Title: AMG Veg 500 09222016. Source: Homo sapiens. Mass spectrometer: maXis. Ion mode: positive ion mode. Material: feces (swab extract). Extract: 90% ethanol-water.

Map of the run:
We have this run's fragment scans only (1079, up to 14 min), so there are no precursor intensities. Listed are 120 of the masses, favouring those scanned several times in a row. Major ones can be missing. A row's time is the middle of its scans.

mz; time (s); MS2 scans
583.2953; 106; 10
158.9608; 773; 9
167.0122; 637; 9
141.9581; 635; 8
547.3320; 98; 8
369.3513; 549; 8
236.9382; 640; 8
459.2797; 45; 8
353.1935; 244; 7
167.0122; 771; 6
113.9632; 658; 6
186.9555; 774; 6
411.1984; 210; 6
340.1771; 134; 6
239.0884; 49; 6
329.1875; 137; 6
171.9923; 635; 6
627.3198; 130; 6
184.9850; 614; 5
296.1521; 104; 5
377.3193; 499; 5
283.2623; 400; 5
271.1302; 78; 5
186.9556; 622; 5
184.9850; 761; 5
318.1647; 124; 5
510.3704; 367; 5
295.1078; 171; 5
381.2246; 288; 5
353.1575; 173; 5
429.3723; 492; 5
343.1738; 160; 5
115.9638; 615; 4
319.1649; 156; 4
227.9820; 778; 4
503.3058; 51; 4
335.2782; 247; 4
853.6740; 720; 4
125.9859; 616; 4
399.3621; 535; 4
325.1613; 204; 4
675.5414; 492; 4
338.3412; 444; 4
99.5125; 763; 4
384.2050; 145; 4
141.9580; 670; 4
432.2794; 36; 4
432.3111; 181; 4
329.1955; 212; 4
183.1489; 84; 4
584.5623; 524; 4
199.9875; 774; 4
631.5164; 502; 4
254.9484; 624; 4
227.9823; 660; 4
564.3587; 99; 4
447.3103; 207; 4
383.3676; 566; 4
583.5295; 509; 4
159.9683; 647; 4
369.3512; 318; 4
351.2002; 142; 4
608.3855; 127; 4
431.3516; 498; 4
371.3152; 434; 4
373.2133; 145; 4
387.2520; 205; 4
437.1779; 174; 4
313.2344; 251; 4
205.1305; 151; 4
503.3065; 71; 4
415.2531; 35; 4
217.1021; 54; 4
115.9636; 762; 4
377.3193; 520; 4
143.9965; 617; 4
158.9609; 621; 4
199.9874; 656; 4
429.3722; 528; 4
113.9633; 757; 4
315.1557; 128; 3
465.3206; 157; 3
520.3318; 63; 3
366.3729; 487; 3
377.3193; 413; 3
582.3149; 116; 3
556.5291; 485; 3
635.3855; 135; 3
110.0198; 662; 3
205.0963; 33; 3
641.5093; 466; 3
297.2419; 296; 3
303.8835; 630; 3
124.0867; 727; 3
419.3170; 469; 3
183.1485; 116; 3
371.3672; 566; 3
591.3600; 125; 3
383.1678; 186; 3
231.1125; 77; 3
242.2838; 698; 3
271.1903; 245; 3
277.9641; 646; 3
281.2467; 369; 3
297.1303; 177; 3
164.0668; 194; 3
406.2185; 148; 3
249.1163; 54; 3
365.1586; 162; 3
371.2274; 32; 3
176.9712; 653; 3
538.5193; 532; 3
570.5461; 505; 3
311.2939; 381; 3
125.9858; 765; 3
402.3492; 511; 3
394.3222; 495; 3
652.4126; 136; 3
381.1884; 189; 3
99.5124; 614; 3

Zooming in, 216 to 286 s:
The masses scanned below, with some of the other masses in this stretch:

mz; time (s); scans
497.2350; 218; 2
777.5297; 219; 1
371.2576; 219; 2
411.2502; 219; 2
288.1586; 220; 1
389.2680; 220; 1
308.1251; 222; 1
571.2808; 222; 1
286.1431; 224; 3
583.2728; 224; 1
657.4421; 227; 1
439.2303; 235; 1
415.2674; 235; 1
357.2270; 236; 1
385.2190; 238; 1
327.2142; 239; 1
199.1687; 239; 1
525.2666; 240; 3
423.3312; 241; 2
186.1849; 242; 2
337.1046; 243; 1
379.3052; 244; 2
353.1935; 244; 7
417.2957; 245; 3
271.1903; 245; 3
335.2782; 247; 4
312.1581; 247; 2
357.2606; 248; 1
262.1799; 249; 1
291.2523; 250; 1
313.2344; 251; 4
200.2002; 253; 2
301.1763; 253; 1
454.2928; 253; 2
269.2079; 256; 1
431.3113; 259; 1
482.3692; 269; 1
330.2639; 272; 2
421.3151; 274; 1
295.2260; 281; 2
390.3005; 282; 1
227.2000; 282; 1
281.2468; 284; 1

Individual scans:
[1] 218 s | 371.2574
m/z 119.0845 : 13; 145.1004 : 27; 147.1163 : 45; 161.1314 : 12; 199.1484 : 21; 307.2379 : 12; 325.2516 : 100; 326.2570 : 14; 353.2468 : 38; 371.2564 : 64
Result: Ion formula C24H35O3+; adduct and structure open. Likely class: Steroids and steroid derivatives.
Peak formulas, by exact mass: 119.0845 = C9H11+; 145.1004 = C11H13+; 147.1163 = C11H15+; 161.1314 = C12H17+; 199.1484 = C15H19+ loss of C9H16O3; 325.2516 = C23H33O+ loss of CH2O2; 353.2468 = C24H33O2+ loss of H2O; 371.2564 = precursor

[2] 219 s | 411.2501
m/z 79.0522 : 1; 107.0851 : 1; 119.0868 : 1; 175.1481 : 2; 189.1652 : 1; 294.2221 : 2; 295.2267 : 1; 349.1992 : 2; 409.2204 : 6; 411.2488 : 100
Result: Best ion formula, uncertain: C24H36NaO4+. A better scan would help confirm this.

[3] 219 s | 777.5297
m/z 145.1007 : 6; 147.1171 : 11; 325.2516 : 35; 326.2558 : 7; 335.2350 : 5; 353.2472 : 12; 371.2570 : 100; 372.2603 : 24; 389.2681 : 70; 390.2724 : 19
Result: Ion formula C48H73O8+; adduct and structure open. Likely class: Steroids and steroid derivatives.
Peak formulas, by exact mass: 145.1007 = C11H13+; 147.1171 = C11H15+; 325.2516 = C23H33O+; 335.2350 = C24H31O+; 353.2472 = C24H33O2+; 371.2570 = C24H35O3+; 389.2681 = C24H37O4+

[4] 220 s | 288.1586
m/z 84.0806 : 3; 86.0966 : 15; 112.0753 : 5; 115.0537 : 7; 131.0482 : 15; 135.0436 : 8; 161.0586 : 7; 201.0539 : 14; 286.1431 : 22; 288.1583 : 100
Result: C17H22NO3+; most likely C17H21NO3 as [M+H]+. No structure assigned. Likely class: Benzodioxoles.
Candidates for C17H21NO3 [M+H]+, with the chance of each: 5-(1,3-benzodioxol-5-yl)-1-piperidin-1-ylpent-4-en-1-one, O=C(CCC=Cc1ccc2c(c1)OCO2)N1CCCCC1 (in silico) (0.15); other (0.85)
Peak formulas, by exact mass: 84.0806 = C5H10N+; 86.0966 = C5H12N+; 112.0753 = C6H10NO+ loss of C11H12O2; 115.0537 = C9H7+ loss of C8H15NO3; 131.0482 = C9H7O+ loss of C8H15NO2; 135.0436 = C8H7O2+ loss of C9H15NO; 161.0586 = C10H9O2+ loss of C7H13NO; 201.0539 = C12H9O3+ loss of C5H13N; 288.1583 = precursor

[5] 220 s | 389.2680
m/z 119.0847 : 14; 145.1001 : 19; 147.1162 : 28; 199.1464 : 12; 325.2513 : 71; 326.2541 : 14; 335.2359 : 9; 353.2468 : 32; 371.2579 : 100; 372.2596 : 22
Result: Ion formula C24H37O4+; adduct and structure open. Likely class: Steroids and steroid derivatives.
Peak formulas, by exact mass: 119.0847 = C9H11+; 145.1001 = C11H13+; 147.1162 = C11H15+; 325.2513 = C23H33O+ loss of CH2O2 + H2O; 335.2359 = C24H31O+ loss of 3 H2O; 353.2468 = C24H33O2+ loss of 2 H2O; 371.2579 = C24H35O3+ loss of H2O

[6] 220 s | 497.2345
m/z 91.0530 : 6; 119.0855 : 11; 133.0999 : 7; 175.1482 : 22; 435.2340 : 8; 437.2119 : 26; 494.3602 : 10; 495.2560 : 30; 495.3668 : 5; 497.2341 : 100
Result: Best ion formula, uncertain: C23H38NaO10+.
Peak formulas, by exact mass: 91.0530 = C7H7+; 119.0855 = C9H11+; 133.0999 = C10H13+; 175.1482 = C13H19+; 435.2340 = C22H36NaO7+ loss of CH2O3; 437.2119 = C21H34NaO8+ loss of C2H4O2; 497.2341 = precursor

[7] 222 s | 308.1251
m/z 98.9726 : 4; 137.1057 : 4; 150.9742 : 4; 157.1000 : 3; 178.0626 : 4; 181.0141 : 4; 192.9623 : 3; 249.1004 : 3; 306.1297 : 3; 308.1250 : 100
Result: Best ion formula, uncertain: C17H19NNaO3+. This ion alone may not settle the call.

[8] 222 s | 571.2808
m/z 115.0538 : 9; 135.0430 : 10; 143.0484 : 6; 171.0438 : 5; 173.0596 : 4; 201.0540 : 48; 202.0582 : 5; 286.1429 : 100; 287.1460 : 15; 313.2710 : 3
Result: Ion formula C34H39N2O6+; adduct and structure open. Likely class: Benzodioxoles.
Peak formulas, by exact mass: 115.0538 = C9H7+; 135.0430 = C8H7O2+; 143.0484 = C10H7O+; 171.0438 = C11H7O2+; 173.0596 = C11H9O2+; 201.0540 = C12H9O3+; 286.1429 = C17H20NO3+

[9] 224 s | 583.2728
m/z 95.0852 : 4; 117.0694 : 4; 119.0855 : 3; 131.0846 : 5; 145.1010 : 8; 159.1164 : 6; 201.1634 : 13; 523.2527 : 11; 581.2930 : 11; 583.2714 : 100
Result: Best ion formula, uncertain: C27H44NaO12+. A better scan would help confirm this.
Peak formulas, by exact mass: 95.0852 = C7H11+; 117.0694 = C9H9+; 119.0855 = C9H11+; 131.0846 = C10H11+; 145.1010 = C11H13+; 159.1164 = C12H15+; 201.1634 = C15H21+; 523.2527 = C27H39O10+; 583.2714 = precursor

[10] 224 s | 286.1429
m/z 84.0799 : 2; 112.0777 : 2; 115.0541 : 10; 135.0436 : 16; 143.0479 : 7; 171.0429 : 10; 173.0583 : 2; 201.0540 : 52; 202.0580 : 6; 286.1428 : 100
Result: C17H19NO3, seen as [M+H]+. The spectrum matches Piperine, O=C(C=CC=Cc1ccc2c(c1)OCO2)N1CCCCC1 (MSI level 2). (Alkaloids and derivatives).
Peak formulas, by exact mass: 84.0799 = C5H10N+ tetrahydropyridinium (piperidine type); 115.0541 = C9H7+ loss of C8H13NO3; 135.0436 = C8H7O2+ loss of C9H13NO; 143.0479 = C10H7O+ loss of C7H13NO2; 171.0429 = C11H7O2+ loss of C6H13NO; 173.0583 = C11H9O2+ (piece *C=CC=Cc1ccc2c(c1)OCO2); 201.0540 = C12H9O3+ (piece *C(=O)C=CC=Cc1ccc2c(c1)OCO2); 286.1428 = precursor

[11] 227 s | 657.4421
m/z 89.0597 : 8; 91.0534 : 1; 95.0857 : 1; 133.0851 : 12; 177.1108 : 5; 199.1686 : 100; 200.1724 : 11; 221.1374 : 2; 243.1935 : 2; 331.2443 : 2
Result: Ion formula C32H65O13+; adduct and structure open.
Peak formulas, by exact mass: 89.0597 = C4H9O2+; 133.0851 = C6H13O3+; 177.1108 = C8H17O4+; 199.1686 = C12H23O2+

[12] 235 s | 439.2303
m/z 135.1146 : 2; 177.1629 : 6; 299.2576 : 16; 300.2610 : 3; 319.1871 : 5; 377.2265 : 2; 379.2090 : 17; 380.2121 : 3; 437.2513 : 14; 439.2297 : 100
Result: C21H36NaO8+; most likely C21H36O8 as [M+Na]+. No structure assigned.
Peak formulas, by exact mass: 177.1629 = C13H21+; 299.2576 = C18H35O3+ loss of C3HNaO5; 319.1871 = C17H28NaO4+ loss of C4H8O4; 379.2090 = C19H32NaO6+ loss of C2H4O2; 439.2297 = precursor

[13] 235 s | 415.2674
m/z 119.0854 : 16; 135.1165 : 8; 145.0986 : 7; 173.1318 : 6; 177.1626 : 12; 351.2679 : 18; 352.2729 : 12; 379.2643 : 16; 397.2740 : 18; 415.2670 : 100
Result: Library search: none. No formula scored well. By mass alone: 173.1318 C13H17+, 135.1165 C10H15+, 119.0854 C9H11+.

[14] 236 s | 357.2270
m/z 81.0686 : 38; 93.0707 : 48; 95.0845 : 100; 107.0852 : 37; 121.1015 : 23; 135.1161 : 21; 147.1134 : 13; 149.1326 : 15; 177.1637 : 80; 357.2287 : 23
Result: C19H33O6+; most likely C19H32O6 as [M+H]+. No structure assigned.
Peak formulas, by exact mass: 95.0845 = C7H11+; 107.0852 = C8H11+; 121.1015 = C9H13+; 135.1161 = C10H15+; 149.1326 = C11H17+; 177.1637 = C13H21+ loss of C6H12O6; 357.2287 = precursor

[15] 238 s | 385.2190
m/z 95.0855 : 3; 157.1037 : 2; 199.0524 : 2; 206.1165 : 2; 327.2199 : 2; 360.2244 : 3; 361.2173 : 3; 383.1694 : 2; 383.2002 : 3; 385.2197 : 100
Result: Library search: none. No formula scored well. By mass alone: 95.0855 C7H11+.

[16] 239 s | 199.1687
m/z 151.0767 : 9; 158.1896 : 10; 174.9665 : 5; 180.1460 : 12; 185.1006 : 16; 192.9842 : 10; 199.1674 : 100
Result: Best ion formula, uncertain: C12H23O2+.

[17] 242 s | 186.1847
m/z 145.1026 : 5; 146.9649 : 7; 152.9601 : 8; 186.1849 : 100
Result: Best ion formula, uncertain: C11H24NO+.

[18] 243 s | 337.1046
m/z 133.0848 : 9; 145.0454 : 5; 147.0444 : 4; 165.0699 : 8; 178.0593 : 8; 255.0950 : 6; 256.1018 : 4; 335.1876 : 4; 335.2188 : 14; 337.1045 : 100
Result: Best ion formula, uncertain: C18H18NaO5+. A better scan would help confirm this.

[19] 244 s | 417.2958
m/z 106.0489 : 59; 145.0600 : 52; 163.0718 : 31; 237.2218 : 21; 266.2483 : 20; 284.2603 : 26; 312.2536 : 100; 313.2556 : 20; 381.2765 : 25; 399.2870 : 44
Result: C21H41N2O6+; most likely C21H40N2O6 as [M+H]+. No structure assigned. Likely class: Carboxylic acids and derivatives.
Candidates for C21H40N2O6 [M+H]+, with the chance of each: CCCCCCCCCCCCCC(O)CC(=O)NCC(=O)NC(CO)C(=O)O (in silico) (0.20); CC(C)CCCCCCCCCCC(O)CC(=O)NCC(=O)NC(CO)C(=O)O (in silico) (0.04); other (0.76)
Peak formulas, by exact mass: 106.0489 = C3H8NO3+; 145.0600 = C5H9N2O3+; 163.0718 = C5H11N2O4+; 312.2536 = C18H34NO3+ loss of C3H7NO3

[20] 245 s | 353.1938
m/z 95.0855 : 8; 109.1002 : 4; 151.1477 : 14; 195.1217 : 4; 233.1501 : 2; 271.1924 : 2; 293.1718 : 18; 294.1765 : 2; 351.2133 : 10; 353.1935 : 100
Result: C17H30NaO6+; most likely C17H30O6 as [M+Na]+. No structure assigned.
Candidates for C17H30O6 [M+Na]+, with the chance of each: (3,7-diacetyloxy-2,8-dimethylnonan-5-yl) acetate, CC(=O)OC(CC(OC(C)=O)C(C)C)CC(OC(C)=O)C(C)C (0.11); 2,2-bis(acetyloxymethyl)nonyl acetate, CCCCCCCC(COC(C)=O)(COC(C)=O)COC(C)=O (0.11); other (0.78)
Peak formulas, by exact mass: 95.0855 = C7H11+; 109.1002 = C8H13+; 151.1477 = C11H19+; 195.1217 = C8H19O5+ loss of C9H11NaO; 233.1501 = C13H22NaO2+ loss of C4H8O4; 293.1718 = C15H26NaO4+ loss of C2H4O2; 353.1935 = precursor

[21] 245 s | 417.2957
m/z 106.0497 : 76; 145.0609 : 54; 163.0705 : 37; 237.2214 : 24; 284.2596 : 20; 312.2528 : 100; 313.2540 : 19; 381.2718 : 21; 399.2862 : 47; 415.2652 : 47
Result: C21H41N2O6+; most likely C21H40N2O6 as [M+H]+. No structure assigned. Likely class: Carboxylic acids and derivatives.
Candidates for C21H40N2O6 [M+H]+, with the chance of each: CCCCCCCCCCCCCC(O)CC(=O)NCC(=O)NC(CO)C(=O)O (in silico) (0.20); CC(C)CCCCCCCCCCC(O)CC(=O)NCC(=O)NC(CO)C(=O)O (in silico) (0.04); other (0.76)
Peak formulas, by exact mass: 106.0497 = C3H8NO3+; 145.0609 = C5H9N2O3+; 163.0705 = C5H11N2O4+; 237.2214 = C16H29O+ loss of C5H12N2O5; 312.2528 = C18H34NO3+ loss of C3H7NO3

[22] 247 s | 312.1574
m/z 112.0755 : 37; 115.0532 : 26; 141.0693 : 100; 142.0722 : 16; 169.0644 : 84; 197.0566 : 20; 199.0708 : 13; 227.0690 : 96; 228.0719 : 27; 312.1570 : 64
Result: Tentatively Piperettine, O=C(C=CC=CC=Cc1ccc2c(c1)OCO2)N1CCCCC1 (C19H21NO3, [M+H]+). Likely class: Benzodioxoles.
Candidates for C19H21NO3 [M+H]+, with the chance of each: Piperettine, O=C(C=CC=CC=Cc1ccc2c(c1)OCO2)N1CCCCC1 (0.68); other (0.32)
Peak formulas, by exact mass: 112.0755 = C6H10NO+; 115.0532 = C9H7+ loss of C10H15NO3; 141.0693 = C11H9+ loss of C8H13NO3; 169.0644 = C12H9O+ loss of C7H13NO2; 227.0690 = C14H11O3+ loss of C5H11N

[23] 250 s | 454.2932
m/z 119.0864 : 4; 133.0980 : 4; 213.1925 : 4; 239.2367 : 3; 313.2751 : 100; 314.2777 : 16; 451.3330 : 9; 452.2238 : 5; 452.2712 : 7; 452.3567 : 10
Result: Level 3: LPE 16:0 | C21H44NO7P | [M+H]+.

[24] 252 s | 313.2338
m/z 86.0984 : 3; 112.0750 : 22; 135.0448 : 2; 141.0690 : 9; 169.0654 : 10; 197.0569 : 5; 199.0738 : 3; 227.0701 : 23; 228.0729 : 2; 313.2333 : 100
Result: Ion formula C16H34NaO4+; adduct and structure open. This ion alone may not settle the call.

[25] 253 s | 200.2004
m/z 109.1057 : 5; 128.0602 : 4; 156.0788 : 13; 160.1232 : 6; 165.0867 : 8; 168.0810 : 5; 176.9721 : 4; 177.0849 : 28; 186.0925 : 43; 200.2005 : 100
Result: Ion formula C12H26NO+; adduct and structure open.

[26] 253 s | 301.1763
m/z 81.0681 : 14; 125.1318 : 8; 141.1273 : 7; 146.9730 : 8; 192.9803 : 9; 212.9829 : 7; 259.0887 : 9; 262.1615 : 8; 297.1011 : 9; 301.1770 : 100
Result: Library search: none. No formula scored well. By mass alone: 141.1273 C9H17O+, 125.1318 C9H17+.

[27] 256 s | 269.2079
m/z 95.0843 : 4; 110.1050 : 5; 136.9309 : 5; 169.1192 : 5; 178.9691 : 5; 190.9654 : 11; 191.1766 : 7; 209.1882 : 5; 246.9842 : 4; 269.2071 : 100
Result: Ion formula C14H30NaO3+; adduct and structure open. This ion alone may not settle the call.

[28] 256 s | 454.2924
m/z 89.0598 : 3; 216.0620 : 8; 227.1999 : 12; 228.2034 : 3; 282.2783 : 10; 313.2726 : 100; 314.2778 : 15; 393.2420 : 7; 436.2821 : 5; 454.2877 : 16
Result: Fragments are those of a lysophosphatidylethanolamine. Mass fits LPE 16:0, C21H44NO7P, as [M+H]+. The spectrum gives chain length, not branching or attachment site.
Peak formulas, by exact mass: 216.0620 = C5H15NO6P+; 227.1999 = C14H27O2+; 282.2783 = C18H36NO+ loss of C3H9O6P; 313.2726 = C19H37O3+ loss of C2H8NO4P; 436.2821 = C21H43NO6P+ loss of H2O; 454.2877 = precursor

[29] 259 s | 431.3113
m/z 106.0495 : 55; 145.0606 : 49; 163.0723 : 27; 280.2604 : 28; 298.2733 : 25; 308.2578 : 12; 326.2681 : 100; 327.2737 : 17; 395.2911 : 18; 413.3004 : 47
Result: C22H43N2O6+; most likely C22H42N2O6 as [M+H]+. No structure assigned. Likely class: Carboxylic acids and derivatives.
Candidates for C22H42N2O6 [M+H]+, with the chance of each: N-3-hydroxy-13-methyl-hexadecanoyl glycyl-serine, CC(C)CCCCCCCCCCCC(O)CC(=O)NCC(=O)NC(CO)C(=O)O (0.46); CCCCCCCCCCCCCCC(O)CC(=O)NCC(=O)NC(CO)C(=O)O (in silico) (0.04); other (0.50)
Peak formulas, by exact mass: 106.0495 = C3H8NO3+; 145.0606 = C5H9N2O3+; 298.2733 = C18H36NO2+ loss of C4H7NO4; 308.2578 = C19H34NO2+ loss of C3H9NO4; 326.2681 = C19H36NO3+ loss of C3H7NO3; 413.3004 = C22H41N2O5+ loss of H2O

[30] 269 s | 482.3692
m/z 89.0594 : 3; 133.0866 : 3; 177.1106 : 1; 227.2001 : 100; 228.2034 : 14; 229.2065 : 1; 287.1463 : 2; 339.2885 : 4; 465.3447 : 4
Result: [M+NH4]+ of C24H48O8; probably CCCCCCCCCCCC(=O)OCCOCCOCCOCCOCCOCCO or a near isomer. Likely class: Fatty Acyls.
Peak formulas, by exact mass: 227.2001 = C14H27O2+

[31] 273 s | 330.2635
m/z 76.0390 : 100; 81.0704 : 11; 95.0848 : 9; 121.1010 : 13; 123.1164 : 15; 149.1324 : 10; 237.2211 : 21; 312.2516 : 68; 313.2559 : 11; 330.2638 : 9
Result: Tentative: 3-hydroxyhexadecanoyl glycine (C18H35NO4, [M+H]+), CCCCCCCCCCCCCC(O)CC(=O)NCC(=O)O, or a close isomer. Branching and double-bond position are not determined by this spectrum. (Organic acids and derivatives > Carboxylic acids and derivatives).
Peak formulas, by exact mass: 76.0390 = C2H6NO2+; 81.0704 = C6H9+; 95.0848 = C7H11+; 121.1010 = C9H13+; 123.1164 = C9H15+; 149.1324 = C11H17+; 237.2211 = C16H29O+ loss of C2H7NO3; 312.2516 = C18H34NO3+ loss of H2O; 330.2638 = precursor

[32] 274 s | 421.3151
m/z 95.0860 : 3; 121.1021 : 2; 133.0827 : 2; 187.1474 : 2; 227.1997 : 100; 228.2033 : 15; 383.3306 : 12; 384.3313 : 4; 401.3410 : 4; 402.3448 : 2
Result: Best ion formula, uncertain: C22H45O7+. This ion alone may not settle the call.
Peak formulas, by exact mass: 227.1997 = C14H27O2+ loss of C8H18O5

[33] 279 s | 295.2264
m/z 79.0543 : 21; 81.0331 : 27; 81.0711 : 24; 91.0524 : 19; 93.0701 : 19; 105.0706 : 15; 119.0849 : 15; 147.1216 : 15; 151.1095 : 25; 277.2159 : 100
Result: Ion formula C18H31O3+; adduct and structure open.
Peak formulas, by exact mass: 79.0543 = C6H7+; 81.0331 = C5H5O+; 93.0701 = C7H9+; 105.0706 = C8H9+ loss of C10H22O3; 119.0849 = C9H11+ loss of C9H20O3; 277.2159 = C18H29O2+ loss of H2O

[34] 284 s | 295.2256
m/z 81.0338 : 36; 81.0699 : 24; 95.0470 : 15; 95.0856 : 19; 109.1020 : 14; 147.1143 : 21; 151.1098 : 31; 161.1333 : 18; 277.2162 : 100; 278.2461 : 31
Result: Ion formula C18H31O3+; adduct and structure open.
Peak formulas, by exact mass: 81.0338 = C5H5O+; 81.0699 = C6H9+; 95.0856 = C7H11+; 277.2162 = C18H29O2+ loss of H2O

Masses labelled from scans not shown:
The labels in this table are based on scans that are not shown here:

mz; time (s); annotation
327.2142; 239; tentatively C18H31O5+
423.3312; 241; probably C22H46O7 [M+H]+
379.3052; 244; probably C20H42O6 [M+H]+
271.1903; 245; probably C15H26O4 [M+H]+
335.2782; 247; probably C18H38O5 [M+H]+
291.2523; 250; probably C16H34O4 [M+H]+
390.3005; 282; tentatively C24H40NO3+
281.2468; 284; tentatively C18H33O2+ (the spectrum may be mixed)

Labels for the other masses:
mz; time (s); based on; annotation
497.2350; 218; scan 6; tentatively C23H38NaO10+
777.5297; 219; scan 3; C48H73O8+
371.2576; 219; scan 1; C24H35O3+
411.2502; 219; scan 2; tentatively C24H36NaO4+
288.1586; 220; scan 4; probably C17H21NO3 [M+H]+
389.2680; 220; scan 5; C24H37O4+
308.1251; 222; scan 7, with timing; probably [M+Na]+ of the molecule that gives 286.1431 (putatively Piperine)
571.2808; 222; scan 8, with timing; probably [2M+H]+ of the molecule that gives 286.1431 (putatively Piperine)
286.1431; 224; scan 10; putatively Piperine, C17H19NO3 [M+H]+
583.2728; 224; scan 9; tentatively C27H44NaO12+
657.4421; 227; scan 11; C32H65O13+
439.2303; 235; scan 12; probably C21H36O8 [M+Na]+
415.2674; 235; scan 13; not assigned
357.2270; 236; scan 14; probably C19H32O6 [M+H]+
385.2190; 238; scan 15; not assigned
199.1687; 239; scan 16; tentatively C12H23O2+
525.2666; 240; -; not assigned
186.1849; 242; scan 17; tentatively C11H24NO+
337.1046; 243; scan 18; tentatively C18H18NaO5+
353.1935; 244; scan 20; probably C17H30O6 [M+Na]+
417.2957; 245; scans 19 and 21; probably C21H40N2O6 [M+H]+
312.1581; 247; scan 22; tentatively Piperettine, C19H21NO3 [M+H]+
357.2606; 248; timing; probably [M+Na]+ of the molecule that gives 335.2782 (C18H38O5)
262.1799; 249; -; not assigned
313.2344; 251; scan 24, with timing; probably [M+Na]+ of the molecule that gives 291.2523 (C16H34O4)
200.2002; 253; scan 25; probably C12H26NO+
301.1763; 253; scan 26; not assigned
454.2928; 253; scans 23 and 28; LPE 16:0, C21H44NO7P [M+H]+
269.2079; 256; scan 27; probably C14H30NaO3+
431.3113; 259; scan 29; probably C22H42N2O6 [M+H]+
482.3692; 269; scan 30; likely CCCCCCCCCCCC(=O)OCCOCCOCCOCCOCCOCCO or an isomer, C24H48O8 [M+NH4]+, usually a lab contaminant
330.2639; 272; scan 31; tentatively 3-hydroxyhexadecanoyl glycine or an isomer, C18H35NO4 [M+H]+
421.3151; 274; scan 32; tentatively C22H45O7+
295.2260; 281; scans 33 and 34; C18H31O3+
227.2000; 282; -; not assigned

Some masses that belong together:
- At 224 s, 3 masses probably come from one molecule, putatively Piperine (C17H19NO3): 286.1431 [M+H]+, 308.1251 [M+Na]+ and 571.2808 [2M+H]+.
- At 247 s, 2 masses probably come from one molecule, C18H38O5: 335.2782 [M+H]+ and 357.2606 [M+Na]+.
- At 250 s, 2 masses probably come from one molecule, C16H34O4: 291.2523 [M+H]+ and 313.2344 [M+Na]+.